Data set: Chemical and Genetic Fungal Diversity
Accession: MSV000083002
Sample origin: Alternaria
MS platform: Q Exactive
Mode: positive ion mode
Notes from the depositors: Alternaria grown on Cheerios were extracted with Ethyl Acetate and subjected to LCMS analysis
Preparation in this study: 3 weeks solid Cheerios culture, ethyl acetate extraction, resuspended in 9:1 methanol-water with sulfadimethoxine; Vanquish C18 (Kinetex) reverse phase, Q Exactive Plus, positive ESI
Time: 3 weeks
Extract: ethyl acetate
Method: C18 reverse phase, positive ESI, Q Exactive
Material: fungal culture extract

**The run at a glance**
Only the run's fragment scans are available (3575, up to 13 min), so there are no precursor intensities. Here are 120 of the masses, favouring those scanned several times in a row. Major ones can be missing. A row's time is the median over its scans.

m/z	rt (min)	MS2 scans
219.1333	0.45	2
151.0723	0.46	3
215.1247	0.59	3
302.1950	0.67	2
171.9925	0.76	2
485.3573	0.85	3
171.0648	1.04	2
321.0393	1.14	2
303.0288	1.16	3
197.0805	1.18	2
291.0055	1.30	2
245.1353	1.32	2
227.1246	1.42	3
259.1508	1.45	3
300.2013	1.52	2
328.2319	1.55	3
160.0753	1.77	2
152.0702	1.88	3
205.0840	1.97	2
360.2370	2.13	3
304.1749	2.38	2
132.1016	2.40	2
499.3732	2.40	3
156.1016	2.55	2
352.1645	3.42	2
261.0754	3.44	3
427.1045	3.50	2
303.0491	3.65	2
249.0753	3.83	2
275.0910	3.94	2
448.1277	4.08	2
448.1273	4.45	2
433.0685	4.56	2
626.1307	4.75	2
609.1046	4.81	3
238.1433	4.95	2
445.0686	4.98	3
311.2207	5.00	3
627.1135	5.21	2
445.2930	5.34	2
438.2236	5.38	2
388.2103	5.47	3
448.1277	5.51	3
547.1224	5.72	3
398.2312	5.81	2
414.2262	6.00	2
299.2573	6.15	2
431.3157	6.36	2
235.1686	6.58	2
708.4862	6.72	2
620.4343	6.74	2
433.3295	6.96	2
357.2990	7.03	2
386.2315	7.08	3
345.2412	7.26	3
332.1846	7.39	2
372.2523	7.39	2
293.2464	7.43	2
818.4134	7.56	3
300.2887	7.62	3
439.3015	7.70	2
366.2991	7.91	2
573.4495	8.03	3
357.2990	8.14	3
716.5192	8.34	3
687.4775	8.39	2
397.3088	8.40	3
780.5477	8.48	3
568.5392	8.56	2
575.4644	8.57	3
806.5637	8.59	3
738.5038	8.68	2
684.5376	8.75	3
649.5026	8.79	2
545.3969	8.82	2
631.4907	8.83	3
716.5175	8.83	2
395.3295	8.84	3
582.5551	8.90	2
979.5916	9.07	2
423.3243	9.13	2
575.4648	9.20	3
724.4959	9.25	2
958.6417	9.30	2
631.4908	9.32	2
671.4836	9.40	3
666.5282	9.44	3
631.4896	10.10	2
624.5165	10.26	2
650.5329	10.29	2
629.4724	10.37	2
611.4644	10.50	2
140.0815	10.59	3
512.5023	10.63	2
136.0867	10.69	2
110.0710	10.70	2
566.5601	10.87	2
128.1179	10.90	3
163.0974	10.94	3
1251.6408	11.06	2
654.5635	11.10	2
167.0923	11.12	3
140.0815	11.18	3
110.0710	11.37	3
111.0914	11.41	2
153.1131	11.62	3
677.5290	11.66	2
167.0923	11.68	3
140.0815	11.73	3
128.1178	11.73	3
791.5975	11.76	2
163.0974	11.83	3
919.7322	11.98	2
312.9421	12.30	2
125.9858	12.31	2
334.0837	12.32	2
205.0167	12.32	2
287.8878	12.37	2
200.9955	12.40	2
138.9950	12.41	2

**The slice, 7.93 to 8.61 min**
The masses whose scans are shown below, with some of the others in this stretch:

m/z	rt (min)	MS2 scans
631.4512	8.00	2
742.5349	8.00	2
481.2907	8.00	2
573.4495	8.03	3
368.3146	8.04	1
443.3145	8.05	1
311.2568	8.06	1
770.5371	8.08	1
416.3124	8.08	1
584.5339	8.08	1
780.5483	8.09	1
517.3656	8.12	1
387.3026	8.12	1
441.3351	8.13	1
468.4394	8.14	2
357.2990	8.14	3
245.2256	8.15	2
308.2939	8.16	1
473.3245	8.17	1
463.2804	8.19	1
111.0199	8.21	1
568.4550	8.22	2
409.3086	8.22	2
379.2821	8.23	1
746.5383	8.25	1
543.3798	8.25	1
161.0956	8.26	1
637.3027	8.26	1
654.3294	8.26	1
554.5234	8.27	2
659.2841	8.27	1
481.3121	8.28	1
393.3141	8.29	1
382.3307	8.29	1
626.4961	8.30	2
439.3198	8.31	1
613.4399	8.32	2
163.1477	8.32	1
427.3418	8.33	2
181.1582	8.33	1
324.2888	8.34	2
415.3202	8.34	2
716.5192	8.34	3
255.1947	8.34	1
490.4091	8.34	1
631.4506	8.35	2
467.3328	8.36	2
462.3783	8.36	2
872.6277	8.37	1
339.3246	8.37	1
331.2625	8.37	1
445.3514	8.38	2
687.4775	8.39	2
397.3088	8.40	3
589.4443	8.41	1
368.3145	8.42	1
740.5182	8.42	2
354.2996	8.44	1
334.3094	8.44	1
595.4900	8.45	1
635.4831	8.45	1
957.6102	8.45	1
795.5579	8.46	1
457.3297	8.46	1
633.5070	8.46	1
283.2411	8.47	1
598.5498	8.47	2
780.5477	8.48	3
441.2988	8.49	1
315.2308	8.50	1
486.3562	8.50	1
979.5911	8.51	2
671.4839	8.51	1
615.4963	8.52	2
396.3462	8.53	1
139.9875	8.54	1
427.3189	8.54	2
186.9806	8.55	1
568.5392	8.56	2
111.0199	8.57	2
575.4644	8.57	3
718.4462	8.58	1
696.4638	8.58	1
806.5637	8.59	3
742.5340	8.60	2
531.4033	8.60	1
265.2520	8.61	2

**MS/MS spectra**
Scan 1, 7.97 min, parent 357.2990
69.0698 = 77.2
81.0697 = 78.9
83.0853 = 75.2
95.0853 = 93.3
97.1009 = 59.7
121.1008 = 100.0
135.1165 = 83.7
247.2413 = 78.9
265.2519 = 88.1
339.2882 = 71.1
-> MG 18:1, C21H40O4, [M+H]+ (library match).
Assigned peaks: m/z 69.0698 C5H9+; m/z 81.0697 C6H9+; m/z 83.0853 C6H11+; m/z 95.0853 C7H11+; m/z 97.1009 C7H13+; m/z 135.1165 C10H15+; m/z 247.2413 C18H31+; m/z 265.2519 C18H33O+ loss of C3H8O3; m/z 339.2882 C21H39O3+ loss of H2O

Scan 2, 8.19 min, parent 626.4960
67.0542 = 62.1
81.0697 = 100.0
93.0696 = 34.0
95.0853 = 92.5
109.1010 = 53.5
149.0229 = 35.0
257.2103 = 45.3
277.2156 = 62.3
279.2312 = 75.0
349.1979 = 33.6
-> Ion C36H68NO7+, likely [M+NH4]+ of C36H64O7; structure open. Confidence 0.92.
Assigned peaks: m/z 67.0542 C5H7+; m/z 81.0697 C6H9+; m/z 93.0696 C7H9+; m/z 95.0853 C7H11+; m/z 109.1010 C8H13+; m/z 149.0229 C8H5O3+; m/z 257.2103 C15H29O3+; m/z 277.2156 C18H29O2+; m/z 279.2312 C18H31O2+

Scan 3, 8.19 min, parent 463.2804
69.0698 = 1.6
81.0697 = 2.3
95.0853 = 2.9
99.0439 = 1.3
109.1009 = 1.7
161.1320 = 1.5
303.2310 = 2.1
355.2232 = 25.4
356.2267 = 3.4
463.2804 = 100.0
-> Ion C28H40NaO4+, likely [M+Na]+ of C28H40O4; structure open. Confidence 0.86.
Assigned peaks: m/z 69.0698 C5H9+; m/z 81.0697 C6H9+; m/z 95.0853 C7H11+; m/z 99.0439 C5H7O2+; m/z 109.1009 C8H13+; m/z 161.1320 C12H17+; m/z 303.2310 C20H31O2+; m/z 355.2232 C21H32NaO3+; m/z 463.2804 C28H40NaO4+ (precursor)
Candidates for C28H40O4 [M+Na]+, with the chance of each: 31% Jiangxienone, CC(C)C(C)C=CC(C)C1CCC2C(=CC(=O)OC3(C)CCC=CC3=O)C(=O)CCC21C; 6% CCCCCC=CCC1OC1C=CC(CC=CCCCC(=O)OC)OCc1ccccc1; 4% C=CC1(C)CC(O)C2(C)C(C)CCC3(CCC(=O)C32)C(C)C1OCOCc1ccccc1; 59% something else

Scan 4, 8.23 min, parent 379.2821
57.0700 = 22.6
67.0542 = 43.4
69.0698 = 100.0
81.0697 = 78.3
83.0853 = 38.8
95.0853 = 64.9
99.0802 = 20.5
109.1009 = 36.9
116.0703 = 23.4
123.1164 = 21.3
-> This mass peaks at the same time as that of scan 1, and together they fit one molecule, C21H40O4, as [M+H]+ there and [M+Na]+ here. Going by this scan only: Small ions: 123.1164 C9H15+, 116.0703 C5H10NO2+, 109.1009 C8H13+, 99.0802 C6H11O+, 95.0853 C7H11+, 83.0853 C6H11+, 81.0697 C6H9+, 69.0698 C5H9+, 67.0542 C5H7+, 57.0700 C4H9+. No formula scored well. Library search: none.

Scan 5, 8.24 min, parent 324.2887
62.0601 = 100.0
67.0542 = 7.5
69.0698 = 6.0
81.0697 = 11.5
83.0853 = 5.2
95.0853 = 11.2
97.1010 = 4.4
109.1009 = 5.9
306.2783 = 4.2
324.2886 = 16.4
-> Lipid NAE 18:2 (C20H37NO2, [M+H]+); chains and positions are not fixed. Confidence 0.97.
Assigned peaks: m/z 62.0601 C2H8NO+; m/z 67.0542 C5H7+; m/z 69.0698 C5H9+; m/z 81.0697 C6H9+; m/z 83.0853 C6H11+; m/z 95.0853 C7H11+; m/z 97.1010 C7H13+; m/z 109.1009 C8H13+; m/z 306.2783 C20H36NO+ loss of H2O; m/z 324.2886 C20H38NO2+ (precursor)

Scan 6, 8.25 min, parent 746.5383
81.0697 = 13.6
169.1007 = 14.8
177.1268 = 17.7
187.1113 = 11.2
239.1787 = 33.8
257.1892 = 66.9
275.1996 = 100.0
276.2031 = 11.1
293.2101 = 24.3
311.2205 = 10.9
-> Candidate ion formulas, none certain: C40H76NO11+ 0.73. If C40H76NO11+: assigned ions: 311.2205 C18H31O4+, 293.2101 C18H29O3+, 275.1996 C18H27O2+, 257.1892 C18H25O+, 239.1787 C18H23+, 187.1113 C13H15O+, 177.1268 C12H17O+, 169.1007 C13H13+, 81.0697 C6H9+. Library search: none.

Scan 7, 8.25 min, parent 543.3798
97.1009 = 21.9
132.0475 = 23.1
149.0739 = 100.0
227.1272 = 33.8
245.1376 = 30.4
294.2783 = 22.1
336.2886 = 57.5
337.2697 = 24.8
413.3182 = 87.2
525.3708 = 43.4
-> Ion C29H55N2O5S+, likely [M+H]+ of C29H54N2O5S; structure open. Confidence 0.91.
Assigned peaks: m/z 97.1009 C7H13+; m/z 132.0475 C5H10NOS+; m/z 149.0739 C5H13N2OS+; m/z 227.1272 C12H19O4+; m/z 245.1376 C12H21O5+; m/z 294.2783 C19H36NO+; m/z 336.2886 C21H38NO2+; m/z 337.2697 C16H37N2O5+; m/z 413.3182 C23H45N2O2S+; m/z 525.3708 C29H53N2O4S+ loss of H2O
Candidates for C29H54N2O5S [M+H]+, with the chance of each: 11% CCCCCCCCC=CCCCCCCCC(=O)SCCNC(=O)CCNC(=O)C(O)C(C)(C)CO (in silico); 89% something else

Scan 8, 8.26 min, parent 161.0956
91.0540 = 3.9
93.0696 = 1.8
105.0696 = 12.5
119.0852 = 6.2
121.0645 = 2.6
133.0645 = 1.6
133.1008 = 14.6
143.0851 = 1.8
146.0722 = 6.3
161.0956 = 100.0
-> The ion is C11H13O+. Confidence 1.00.
Assigned peaks: m/z 91.0540 C7H7+ loss of C4H6O; m/z 93.0696 C7H9+ loss of C4H4O; m/z 105.0696 C8H9+ loss of C3H4O; m/z 119.0852 C9H11+ loss of C2H2O; m/z 121.0645 C8H9O+ loss of C3H4; m/z 133.0645 C9H9O+ loss of C2H4; m/z 133.1008 C10H13+ loss of CO; m/z 143.0851 C11H11+ loss of H2O; m/z 146.0722 C10H10O+•; m/z 161.0956 C11H13O+ (precursor)

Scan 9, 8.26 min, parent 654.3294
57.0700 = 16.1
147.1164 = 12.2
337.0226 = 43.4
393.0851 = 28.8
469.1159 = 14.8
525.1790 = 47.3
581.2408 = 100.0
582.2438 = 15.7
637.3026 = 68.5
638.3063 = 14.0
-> Tentatively CC(C)(C)c1ccc(OP2(=O)OCC3(CO2)COP(=O)(Oc2ccc(C(C)(C)C)cc2C(C)(C)C)OC3)c(C(C)(C)C)c1 (C33H50O8P2, [M+NH4]+). Confidence 0.65.
Assigned peaks: m/z 57.0700 C4H9+; m/z 147.1164 C11H15+; m/z 337.0226 C11H15O8P2+; m/z 393.0851 C15H23O8P2+; m/z 469.1159 C21H27O8P2+; m/z 525.1790 C25H35O8P2+; m/z 581.2408 C29H43O8P2+ loss of C4H11N; m/z 637.3026 C33H51O8P2+ loss of NH3
Candidates for C33H50O8P2 [M+NH4]+, with the chance of each: 65% CC(C)(C)c1ccc(OP2(=O)OCC3(CO2)COP(=O)(Oc2ccc(C(C)(C)C)cc2C(C)(C)C)OC3)c(C(C)(C)C)c1; 35% something else

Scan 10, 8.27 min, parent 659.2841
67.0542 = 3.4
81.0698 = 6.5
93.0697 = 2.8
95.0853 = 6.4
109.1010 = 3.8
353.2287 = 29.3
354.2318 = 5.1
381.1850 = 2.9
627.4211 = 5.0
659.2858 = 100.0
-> Comes out with scan 9, and together they fit one molecule, C33H50O8P2, as [M+NH4]+ there and [M+Na]+ here. Tentatively CC(C)(C)c1ccc(OP2(=O)OCC3(CO2)COP(=O)(Oc2ccc(C(C)(C)C)cc2C(C)(C)C)OC3)c(C(C)(C)C)c1 (C33H50O8P2, [M+Na]+). This ion alone may not settle the call. Confidence 0.59.
Assigned peaks: m/z 67.0542 C5H7+; m/z 81.0698 C6H9+; m/z 93.0697 C7H9+; m/z 95.0853 C7H11+; m/z 109.1010 C8H13+; m/z 353.2287 C18H34NaO5+; m/z 659.2858 C33H50NaO8P2+ (precursor)

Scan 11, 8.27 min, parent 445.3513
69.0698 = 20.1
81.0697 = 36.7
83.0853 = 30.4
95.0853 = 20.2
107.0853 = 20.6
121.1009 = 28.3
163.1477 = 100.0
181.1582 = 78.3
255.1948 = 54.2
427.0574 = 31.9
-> Best ion formula, uncertain: C25H49O6+.
Assigned peaks: m/z 69.0698 C5H9+; m/z 81.0697 C6H9+; m/z 83.0853 C6H11+; m/z 95.0853 C7H11+; m/z 107.0853 C8H11+; m/z 163.1477 C12H19+; m/z 181.1582 C12H21O+; m/z 255.1948 C15H27O3+

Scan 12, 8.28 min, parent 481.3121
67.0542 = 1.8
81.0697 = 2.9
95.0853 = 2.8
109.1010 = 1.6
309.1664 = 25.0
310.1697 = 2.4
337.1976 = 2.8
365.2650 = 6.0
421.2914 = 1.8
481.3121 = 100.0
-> Best ion formula, uncertain: C25H46NaO7+. The call may need more than this one scan. Confidence 0.57.
Assigned peaks: m/z 67.0542 C5H7+; m/z 81.0697 C6H9+; m/z 95.0853 C7H11+; m/z 109.1010 C8H13+; m/z 309.1664 C15H26NaO5+; m/z 337.1976 C17H30NaO5+; m/z 365.2650 C20H38NaO4+; m/z 421.2914 C23H42NaO5+ loss of C2H4O2; m/z 481.3121 C25H46NaO7+ (precursor)

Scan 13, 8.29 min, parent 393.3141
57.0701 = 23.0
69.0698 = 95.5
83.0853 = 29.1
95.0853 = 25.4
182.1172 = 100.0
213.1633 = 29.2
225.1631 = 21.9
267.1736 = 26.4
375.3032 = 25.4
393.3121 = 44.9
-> The ion is C28H41O+. Confidence 0.96.
Assigned peaks: m/z 57.0701 C4H9+; m/z 69.0698 C5H9+; m/z 83.0853 C6H11+; m/z 95.0853 C7H11+; m/z 213.1633 C16H21+; m/z 225.1631 C17H21+; m/z 267.1736 C19H23O+; m/z 375.3032 C28H39+ loss of H2O; m/z 393.3121 C28H41O+ (precursor)

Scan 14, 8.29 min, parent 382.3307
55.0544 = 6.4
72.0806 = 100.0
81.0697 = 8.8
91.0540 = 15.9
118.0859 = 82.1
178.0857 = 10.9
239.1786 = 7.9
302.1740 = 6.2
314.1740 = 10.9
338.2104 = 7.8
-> A weak lead: FA 18:1 amide of valine, C23H43NO3, [M+H]+. Confidence 0.57.
Assigned peaks: m/z 55.0544 C4H7+; m/z 72.0806 C4H10N+; m/z 81.0697 C6H9+; m/z 91.0540 C7H7+; m/z 118.0859 C5H12NO2+

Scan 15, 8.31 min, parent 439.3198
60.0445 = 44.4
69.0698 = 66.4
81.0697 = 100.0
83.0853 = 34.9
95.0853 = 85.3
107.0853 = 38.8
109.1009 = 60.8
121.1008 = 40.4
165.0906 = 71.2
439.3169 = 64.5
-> Small ions: 165.0906 C10H13O2+, 109.1009 C8H13+, 107.0853 C8H11+, 95.0853 C7H11+, 83.0853 C6H11+, 81.0697 C6H9+, 69.0698 C5H9+, 60.0445 C2H6NO+. No formula scored well. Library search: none.

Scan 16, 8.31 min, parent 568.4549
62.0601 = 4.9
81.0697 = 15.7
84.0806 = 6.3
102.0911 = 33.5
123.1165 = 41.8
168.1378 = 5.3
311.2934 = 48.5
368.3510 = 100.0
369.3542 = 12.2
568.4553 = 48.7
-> Ion C33H62NO6+, likely [M+H]+ of C33H61NO6; structure open. Confidence 0.97. Likely class: Fatty Acyls.
Assigned peaks: m/z 62.0601 C2H8NO+; m/z 81.0697 C6H9+; m/z 84.0806 C5H10N+; m/z 102.0911 C5H12NO+; m/z 123.1165 C9H15+; m/z 168.1378 C10H18NO+; m/z 311.2934 C20H39O2+; m/z 368.3510 C23H46NO2+; m/z 568.4553 C33H62NO6+ (precursor)
Candidates for C33H61NO6 [M+H]+, with the chance of each: 22% CCCCCCCCCCCCCCCCCC(=O)OCCN1C(C)(C)CC(OC(=O)CCC(=O)O)CC1(C)C (in silico); 78% something else

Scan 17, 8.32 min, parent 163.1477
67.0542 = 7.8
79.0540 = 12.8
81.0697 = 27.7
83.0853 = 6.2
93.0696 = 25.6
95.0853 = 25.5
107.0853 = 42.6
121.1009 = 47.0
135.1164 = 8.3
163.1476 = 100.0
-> The ion is C12H19+. Confidence 1.00.
Assigned peaks: m/z 67.0542 C5H7+ loss of C7H12; m/z 79.0540 C6H7+ loss of C6H12; m/z 81.0697 C6H9+ loss of C6H10; m/z 83.0853 C6H11+ loss of C6H8; m/z 93.0696 C7H9+ loss of C5H10; m/z 95.0853 C7H11+ loss of C5H8; m/z 107.0853 C8H11+ loss of C4H8; m/z 135.1164 C10H15+ loss of C2H4; m/z 163.1476 C12H19+ (precursor)

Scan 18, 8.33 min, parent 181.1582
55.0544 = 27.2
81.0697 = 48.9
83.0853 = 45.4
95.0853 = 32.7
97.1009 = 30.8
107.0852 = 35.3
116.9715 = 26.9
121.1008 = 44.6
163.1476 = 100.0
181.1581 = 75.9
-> The ion is C12H21O+. Confidence 1.00.
Assigned peaks: m/z 55.0544 C4H7+; m/z 81.0697 C6H9+; m/z 83.0853 C6H11+ loss of C6H10O; m/z 95.0853 C7H11+ loss of C5H10O; m/z 97.1009 C7H13+ loss of C5H8O; m/z 107.0852 C8H11+ loss of C4H10O; m/z 163.1476 C12H19+ loss of H2O; m/z 181.1581 C12H21O+ (precursor)

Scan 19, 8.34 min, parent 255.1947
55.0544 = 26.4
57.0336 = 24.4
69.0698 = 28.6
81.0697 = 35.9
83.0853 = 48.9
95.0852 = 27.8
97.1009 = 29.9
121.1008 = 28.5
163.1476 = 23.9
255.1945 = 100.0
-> The ion is C15H27O3+. Confidence 1.00.
Assigned peaks: m/z 55.0544 C4H7+; m/z 57.0336 C3H5O+; m/z 69.0698 C5H9+; m/z 81.0697 C6H9+; m/z 83.0853 C6H11+; m/z 95.0852 C7H11+; m/z 97.1009 C7H13+; m/z 163.1476 C12H19+ loss of C3H8O3; m/z 255.1945 C15H27O3+ (precursor)

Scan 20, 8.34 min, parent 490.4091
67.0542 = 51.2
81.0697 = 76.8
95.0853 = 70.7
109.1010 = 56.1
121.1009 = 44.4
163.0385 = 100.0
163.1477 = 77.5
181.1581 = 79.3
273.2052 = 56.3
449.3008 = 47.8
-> Small ions: 163.1477 C12H19+, 109.1010 C8H13+, 95.0853 C7H11+, 81.0697 C6H9+, 67.0542 C5H7+. No formula scored well. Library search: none.

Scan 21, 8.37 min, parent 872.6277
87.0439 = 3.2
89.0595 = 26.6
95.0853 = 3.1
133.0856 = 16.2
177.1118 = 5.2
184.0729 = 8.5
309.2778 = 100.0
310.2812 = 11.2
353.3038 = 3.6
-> Ion C44H90NO15+, likely [M+NH4]+ of C44H86O15; structure open. Confidence 0.92.
Assigned peaks: m/z 89.0595 C4H9O2+; m/z 133.0856 C6H13O3+; m/z 177.1118 C8H17O4+; m/z 309.2778 C20H37O2+
Candidates for C44H86O15 [M+NH4]+, with the chance of each: 20% CCCCCCCCC=CCCCCCCCC(=O)OCCOCCOCCOCCOCCOCCOCCOCCOCCOCCOCCOCCOCCO (in silico); 80% something else

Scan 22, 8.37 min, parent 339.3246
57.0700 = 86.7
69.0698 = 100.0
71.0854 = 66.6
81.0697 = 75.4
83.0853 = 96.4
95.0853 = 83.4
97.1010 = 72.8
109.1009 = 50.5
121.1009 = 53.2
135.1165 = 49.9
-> Ion C22H43O2+, likely [M+H-H2O]+ of C22H44O3; structure open. Confidence 0.83.
Assigned peaks: m/z 57.0700 C4H9+; m/z 69.0698 C5H9+; m/z 71.0854 C5H11+; m/z 81.0697 C6H9+; m/z 83.0853 C6H11+; m/z 95.0853 C7H11+; m/z 97.1010 C7H13+; m/z 109.1009 C8H13+; m/z 135.1165 C10H15+

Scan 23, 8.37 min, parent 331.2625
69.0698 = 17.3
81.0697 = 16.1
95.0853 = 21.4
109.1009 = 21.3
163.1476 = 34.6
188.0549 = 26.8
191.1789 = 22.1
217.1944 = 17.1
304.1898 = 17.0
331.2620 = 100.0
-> The ion is C22H35O2+. Confidence 0.99.
Assigned peaks: m/z 69.0698 C5H9+; m/z 81.0697 C6H9+; m/z 95.0853 C7H11+; m/z 109.1009 C8H13+; m/z 163.1476 C12H19+; m/z 191.1789 C14H23+; m/z 217.1944 C16H25+; m/z 331.2620 C22H35O2+ (precursor)

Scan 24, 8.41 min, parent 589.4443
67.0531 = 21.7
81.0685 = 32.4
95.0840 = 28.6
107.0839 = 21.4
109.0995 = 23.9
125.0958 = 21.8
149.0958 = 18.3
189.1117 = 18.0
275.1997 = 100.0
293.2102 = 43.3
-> The ion is C36H61O6+. Confidence 0.99.
Assigned peaks: m/z 67.0531 C5H7+; m/z 125.0958 C8H13O+; m/z 149.0958 C10H13O+; m/z 189.1117 C9H17O4+; m/z 275.1997 C18H27O2+; m/z 293.2102 C18H29O3+

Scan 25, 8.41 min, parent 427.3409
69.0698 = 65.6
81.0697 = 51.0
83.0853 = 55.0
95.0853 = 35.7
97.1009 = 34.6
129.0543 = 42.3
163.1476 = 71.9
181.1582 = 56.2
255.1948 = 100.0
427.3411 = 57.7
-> Best ion formula, uncertain: C25H47O5+.
Assigned peaks: m/z 69.0698 C5H9+; m/z 81.0697 C6H9+; m/z 83.0853 C6H11+; m/z 95.0853 C7H11+; m/z 97.1009 C7H13+; m/z 129.0543 C6H9O3+; m/z 163.1476 C12H19+; m/z 181.1582 C12H21O+; m/z 255.1948 C15H27O3+; m/z 427.3411 C25H47O5+ (precursor)

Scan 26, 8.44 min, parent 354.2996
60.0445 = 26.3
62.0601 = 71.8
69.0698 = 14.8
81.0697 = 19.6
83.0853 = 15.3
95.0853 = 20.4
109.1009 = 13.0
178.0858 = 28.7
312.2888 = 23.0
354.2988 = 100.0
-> The ion is C21H40NO3+. Confidence 0.99.
Assigned peaks: m/z 60.0445 C2H6NO+; m/z 62.0601 C2H8NO+; m/z 69.0698 C5H9+; m/z 81.0697 C6H9+; m/z 83.0853 C6H11+; m/z 95.0853 C7H11+; m/z 109.1009 C8H13+; m/z 312.2888 C19H38NO2+ loss of C2H2O; m/z 354.2988 C21H40NO3+ (precursor)

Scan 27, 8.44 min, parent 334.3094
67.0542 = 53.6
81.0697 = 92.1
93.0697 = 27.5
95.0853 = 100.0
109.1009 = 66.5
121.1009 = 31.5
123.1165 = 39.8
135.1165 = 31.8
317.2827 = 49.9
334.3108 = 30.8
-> The ion is C22H40NO+. Confidence 1.00.
Assigned peaks: m/z 67.0542 C5H7+; m/z 81.0697 C6H9+; m/z 93.0697 C7H9+; m/z 95.0853 C7H11+; m/z 109.1009 C8H13+; m/z 123.1165 C9H15+; m/z 135.1165 C10H15+; m/z 317.2827 C22H37O+ loss of NH3; m/z 334.3108 C22H40NO+ (precursor)

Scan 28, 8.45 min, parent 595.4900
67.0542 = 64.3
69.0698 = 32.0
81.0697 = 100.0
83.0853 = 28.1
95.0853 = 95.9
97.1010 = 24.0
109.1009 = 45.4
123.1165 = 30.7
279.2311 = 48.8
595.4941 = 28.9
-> Best ion formula, uncertain: C36H67O6+. Confidence 0.81.
Assigned peaks: m/z 67.0542 C5H7+; m/z 69.0698 C5H9+; m/z 81.0697 C6H9+; m/z 83.0853 C6H11+; m/z 95.0853 C7H11+; m/z 97.1010 C7H13+; m/z 109.1009 C8H13+; m/z 123.1165 C9H15+; m/z 279.2311 C18H31O2+; m/z 595.4941 C36H67O6+ (precursor)

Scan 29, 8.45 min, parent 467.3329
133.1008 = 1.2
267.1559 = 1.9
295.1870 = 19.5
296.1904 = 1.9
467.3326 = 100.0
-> Ion C25H48NaO6+, likely [M+Na]+ of C25H48O6; structure open. Confidence 0.99.
Assigned peaks: m/z 133.1008 C10H13+; m/z 267.1559 C13H24NaO4+; m/z 295.1870 C15H28NaO4+; m/z 467.3326 C25H48NaO6+ (precursor)

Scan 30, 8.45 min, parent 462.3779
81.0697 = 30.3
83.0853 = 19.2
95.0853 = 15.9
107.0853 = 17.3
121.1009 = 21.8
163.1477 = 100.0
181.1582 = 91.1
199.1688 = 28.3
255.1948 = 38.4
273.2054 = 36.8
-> Comes out with scan 29, and the two masses fit one molecule, C25H48O6, as [M+Na]+ there and [M+NH4]+ here. So this ion is probably C25H52NO6+.
Assigned peaks: m/z 81.0697 C6H9+; m/z 83.0853 C6H11+; m/z 95.0853 C7H11+; m/z 107.0853 C8H11+; m/z 163.1477 C12H19+; m/z 181.1582 C12H21O+; m/z 199.1688 C12H23O2+; m/z 273.2054 C15H29O4+

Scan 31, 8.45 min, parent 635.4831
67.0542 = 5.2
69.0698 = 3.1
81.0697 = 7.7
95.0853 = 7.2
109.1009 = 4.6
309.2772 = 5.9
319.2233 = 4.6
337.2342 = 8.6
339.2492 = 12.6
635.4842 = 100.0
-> Small ions: 109.1009 C8H13+, 95.0853 C7H11+, 81.0697 C6H9+, 69.0698 C5H9+, 67.0542 C5H7+. No formula scored well. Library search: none.

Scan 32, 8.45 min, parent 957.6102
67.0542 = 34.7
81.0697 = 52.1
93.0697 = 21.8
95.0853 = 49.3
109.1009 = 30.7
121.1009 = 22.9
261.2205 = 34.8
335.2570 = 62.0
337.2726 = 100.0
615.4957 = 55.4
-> Small ions: 109.1009 C8H13+, 95.0853 C7H11+, 93.0697 C7H9+, 81.0697 C6H9+, 67.0542 C5H7+. No formula scored well. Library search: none.

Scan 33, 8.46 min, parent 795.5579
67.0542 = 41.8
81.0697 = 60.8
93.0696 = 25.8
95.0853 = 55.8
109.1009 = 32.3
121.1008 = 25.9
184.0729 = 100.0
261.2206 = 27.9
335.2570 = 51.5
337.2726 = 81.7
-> Small ions: 109.1009 C8H13+, 95.0853 C7H11+, 93.0696 C7H9+, 81.0697 C6H9+, 67.0542 C5H7+. No formula scored well. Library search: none.

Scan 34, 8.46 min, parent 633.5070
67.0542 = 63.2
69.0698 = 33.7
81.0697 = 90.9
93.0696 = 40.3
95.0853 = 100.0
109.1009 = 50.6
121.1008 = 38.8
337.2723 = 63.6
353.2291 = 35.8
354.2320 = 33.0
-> Best ion formula, uncertain: C39H69O6+.
Assigned peaks: m/z 67.0542 C5H7+; m/z 69.0698 C5H9+; m/z 81.0697 C6H9+; m/z 93.0696 C7H9+; m/z 95.0853 C7H11+; m/z 109.1009 C8H13+; m/z 337.2723 C21H37O3+

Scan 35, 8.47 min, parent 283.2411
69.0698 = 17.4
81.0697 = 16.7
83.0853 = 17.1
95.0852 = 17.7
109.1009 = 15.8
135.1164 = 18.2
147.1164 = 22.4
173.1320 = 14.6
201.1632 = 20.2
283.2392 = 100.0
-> Small ions: 173.1320 C13H17+, 147.1164 C11H15+, 135.1164 C10H15+, 109.1009 C8H13+, 95.0852 C7H11+, 83.0853 C6H11+, 81.0697 C6H9+, 69.0698 C5H9+. No formula scored well. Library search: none.

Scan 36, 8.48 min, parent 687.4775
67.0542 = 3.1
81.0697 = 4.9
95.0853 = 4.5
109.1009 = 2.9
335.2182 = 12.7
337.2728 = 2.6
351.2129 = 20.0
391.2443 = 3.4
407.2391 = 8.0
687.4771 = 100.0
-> Small ions: 109.1009 C8H13+, 95.0853 C7H11+, 81.0697 C6H9+, 67.0542 C5H7+. Candidate ion formulas, none certain: C39H68NaO8+ 0.14. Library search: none.

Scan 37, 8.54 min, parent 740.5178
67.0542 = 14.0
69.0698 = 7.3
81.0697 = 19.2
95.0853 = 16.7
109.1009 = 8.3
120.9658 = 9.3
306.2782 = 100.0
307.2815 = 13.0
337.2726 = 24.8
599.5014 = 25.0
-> Ion C41H75NO8P+, likely [M+H]+ of C41H74NO8P; structure open. Confidence 0.98.
Assigned peaks: m/z 67.0542 C5H7+; m/z 69.0698 C5H9+; m/z 81.0697 C6H9+; m/z 95.0853 C7H11+; m/z 109.1009 C8H13+; m/z 306.2782 C20H36NO+; m/z 337.2726 C21H37O3+; m/z 599.5014 C39H67O4+

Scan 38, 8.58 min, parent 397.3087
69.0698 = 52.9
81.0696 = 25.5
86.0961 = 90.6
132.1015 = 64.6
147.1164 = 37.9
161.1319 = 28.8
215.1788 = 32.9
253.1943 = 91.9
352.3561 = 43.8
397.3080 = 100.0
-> Small ions: 161.1319 C12H17+, 147.1164 C11H15+, 132.1015 C6H14NO2+, 86.0961 C5H12N+, 81.0696 C6H9+, 69.0698 C5H9+. Possible markers: 86.0961 (leucine or isoleucine immonium). No formula scored well. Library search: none.

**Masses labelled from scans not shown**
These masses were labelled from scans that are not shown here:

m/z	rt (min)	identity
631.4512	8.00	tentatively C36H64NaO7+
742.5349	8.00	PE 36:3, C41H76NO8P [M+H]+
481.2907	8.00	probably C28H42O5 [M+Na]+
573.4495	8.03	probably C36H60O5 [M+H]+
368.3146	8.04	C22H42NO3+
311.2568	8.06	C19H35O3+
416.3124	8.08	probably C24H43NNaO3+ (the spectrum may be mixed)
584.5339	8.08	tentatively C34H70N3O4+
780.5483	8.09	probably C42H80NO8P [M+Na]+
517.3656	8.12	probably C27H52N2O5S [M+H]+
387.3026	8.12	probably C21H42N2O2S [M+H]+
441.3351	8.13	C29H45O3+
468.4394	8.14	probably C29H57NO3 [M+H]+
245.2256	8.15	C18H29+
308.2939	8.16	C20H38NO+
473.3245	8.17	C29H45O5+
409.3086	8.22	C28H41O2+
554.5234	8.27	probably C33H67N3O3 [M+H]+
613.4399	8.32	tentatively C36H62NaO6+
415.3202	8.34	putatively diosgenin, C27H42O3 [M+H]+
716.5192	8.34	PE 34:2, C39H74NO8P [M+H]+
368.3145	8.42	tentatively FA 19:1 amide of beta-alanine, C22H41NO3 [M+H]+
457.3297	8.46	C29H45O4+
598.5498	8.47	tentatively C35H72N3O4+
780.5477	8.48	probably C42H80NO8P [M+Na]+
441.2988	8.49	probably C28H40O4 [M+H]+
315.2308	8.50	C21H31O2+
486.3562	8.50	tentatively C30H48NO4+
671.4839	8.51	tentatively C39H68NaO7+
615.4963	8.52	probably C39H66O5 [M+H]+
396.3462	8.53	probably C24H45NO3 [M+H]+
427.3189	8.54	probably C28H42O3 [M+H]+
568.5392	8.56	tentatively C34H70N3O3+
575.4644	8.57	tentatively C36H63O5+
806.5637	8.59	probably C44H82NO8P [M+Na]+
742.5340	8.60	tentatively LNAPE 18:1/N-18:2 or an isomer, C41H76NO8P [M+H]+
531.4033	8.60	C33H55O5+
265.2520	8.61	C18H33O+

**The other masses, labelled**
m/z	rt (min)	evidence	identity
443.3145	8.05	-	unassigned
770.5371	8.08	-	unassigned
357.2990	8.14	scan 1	putatively MG 18:1, C21H40O4 [M+H]+
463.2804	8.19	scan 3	probably C28H40O4 [M+Na]+
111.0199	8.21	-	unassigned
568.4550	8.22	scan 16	probably C33H61NO6 [M+H]+
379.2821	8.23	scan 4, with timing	probably [M+Na]+ of the molecule that gives 357.2990 (putatively MG 18:1)
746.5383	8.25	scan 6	unassigned
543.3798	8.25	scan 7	probably C29H54N2O5S [M+H]+
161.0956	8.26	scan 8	C11H13O+
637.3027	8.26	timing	probably [M+H]+ of the molecule that gives 654.3294 (C33H50O8P2), usually a lab contaminant
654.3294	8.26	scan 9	tentatively CC(C)(C)c1ccc(OP2(=O)OCC3(CO2)COP(=O)(Oc2ccc(C(C)(C)C)cc2C(C)(C)C)OC3)c(C(C)(C)C)c1, C33H50O8P2 [M+NH4]+, usually a lab contaminant
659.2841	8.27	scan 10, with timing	probably [M+Na]+ of the molecule that gives 654.3294 (C33H50O8P2), usually a lab contaminant
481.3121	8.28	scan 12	tentatively C25H46NaO7+
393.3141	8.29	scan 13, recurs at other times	C28H41O+ (perhaps background, or a peak's tail)
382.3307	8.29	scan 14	tentatively FA 18:1 amide of valine, C23H43NO3 [M+H]+
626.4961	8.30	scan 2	probably C36H64O7 [M+NH4]+
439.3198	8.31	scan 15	unassigned
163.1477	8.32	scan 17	C12H19+
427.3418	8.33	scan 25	tentatively C25H47O5+
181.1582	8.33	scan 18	C12H21O+
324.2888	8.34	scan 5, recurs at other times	NAE 18:2, C20H37NO2 [M+H]+ (perhaps background, or a peak's tail)
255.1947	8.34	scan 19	C15H27O3+
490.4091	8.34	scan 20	unassigned
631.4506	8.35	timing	probably [M+Na]+ of the molecule that gives 626.4961 (C36H64O7)
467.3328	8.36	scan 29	probably C25H48O6 [M+Na]+
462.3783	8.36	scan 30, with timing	probably [M+NH4]+ of the molecule that gives 467.3328 (C25H48O6)
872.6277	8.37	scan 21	probably C44H86O15 [M+NH4]+
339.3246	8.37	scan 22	probably C22H44O3 [M+H-H2O]+
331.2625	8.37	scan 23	C22H35O2+
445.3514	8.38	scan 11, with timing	probably [M+H]+ of the molecule that gives 467.3328 (C25H48O6)
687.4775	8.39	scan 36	unassigned
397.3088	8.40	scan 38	unassigned
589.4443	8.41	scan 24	C36H61O6+
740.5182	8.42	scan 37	probably C41H74NO8P [M+H]+
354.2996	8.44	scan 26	C21H40NO3+
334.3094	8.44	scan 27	C22H40NO+
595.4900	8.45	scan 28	tentatively C36H67O6+
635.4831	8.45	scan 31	unassigned
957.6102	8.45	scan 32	unassigned
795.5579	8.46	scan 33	unassigned
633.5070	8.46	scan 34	tentatively C39H69O6+
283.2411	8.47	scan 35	unassigned
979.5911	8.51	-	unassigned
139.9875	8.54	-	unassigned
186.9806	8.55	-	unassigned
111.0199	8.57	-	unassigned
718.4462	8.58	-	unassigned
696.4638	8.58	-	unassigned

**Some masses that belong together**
- At 8.14 min, 2 masses probably come from one molecule, putatively MG 18:1 (C21H40O4): 357.2990 [M+H]+ and 379.2821 [M+Na]+.
- At 8.26 min, 3 masses probably come from one molecule, tentatively CC(C)(C)c1ccc(OP2(=O)OCC3(CO2)COP(=O)(Oc2ccc(C(C)(C)C)cc2C(C)(C)C)OC3)c(C(C)(C)C)c1 (C33H50O8P2), usually a lab contaminant: 654.3294 [M+NH4]+, 637.3027 [M+H]+ and 659.2841 [M+Na]+.
- At 8.30 min, 2 masses probably come from one molecule, C36H64O7: 626.4961 [M+NH4]+ and 631.4506 [M+Na]+.
- At 8.36 min, 3 masses probably come from one molecule, C25H48O6: 467.3328 [M+Na]+, 445.3514 [M+H]+ and 462.3783 [M+NH4]+.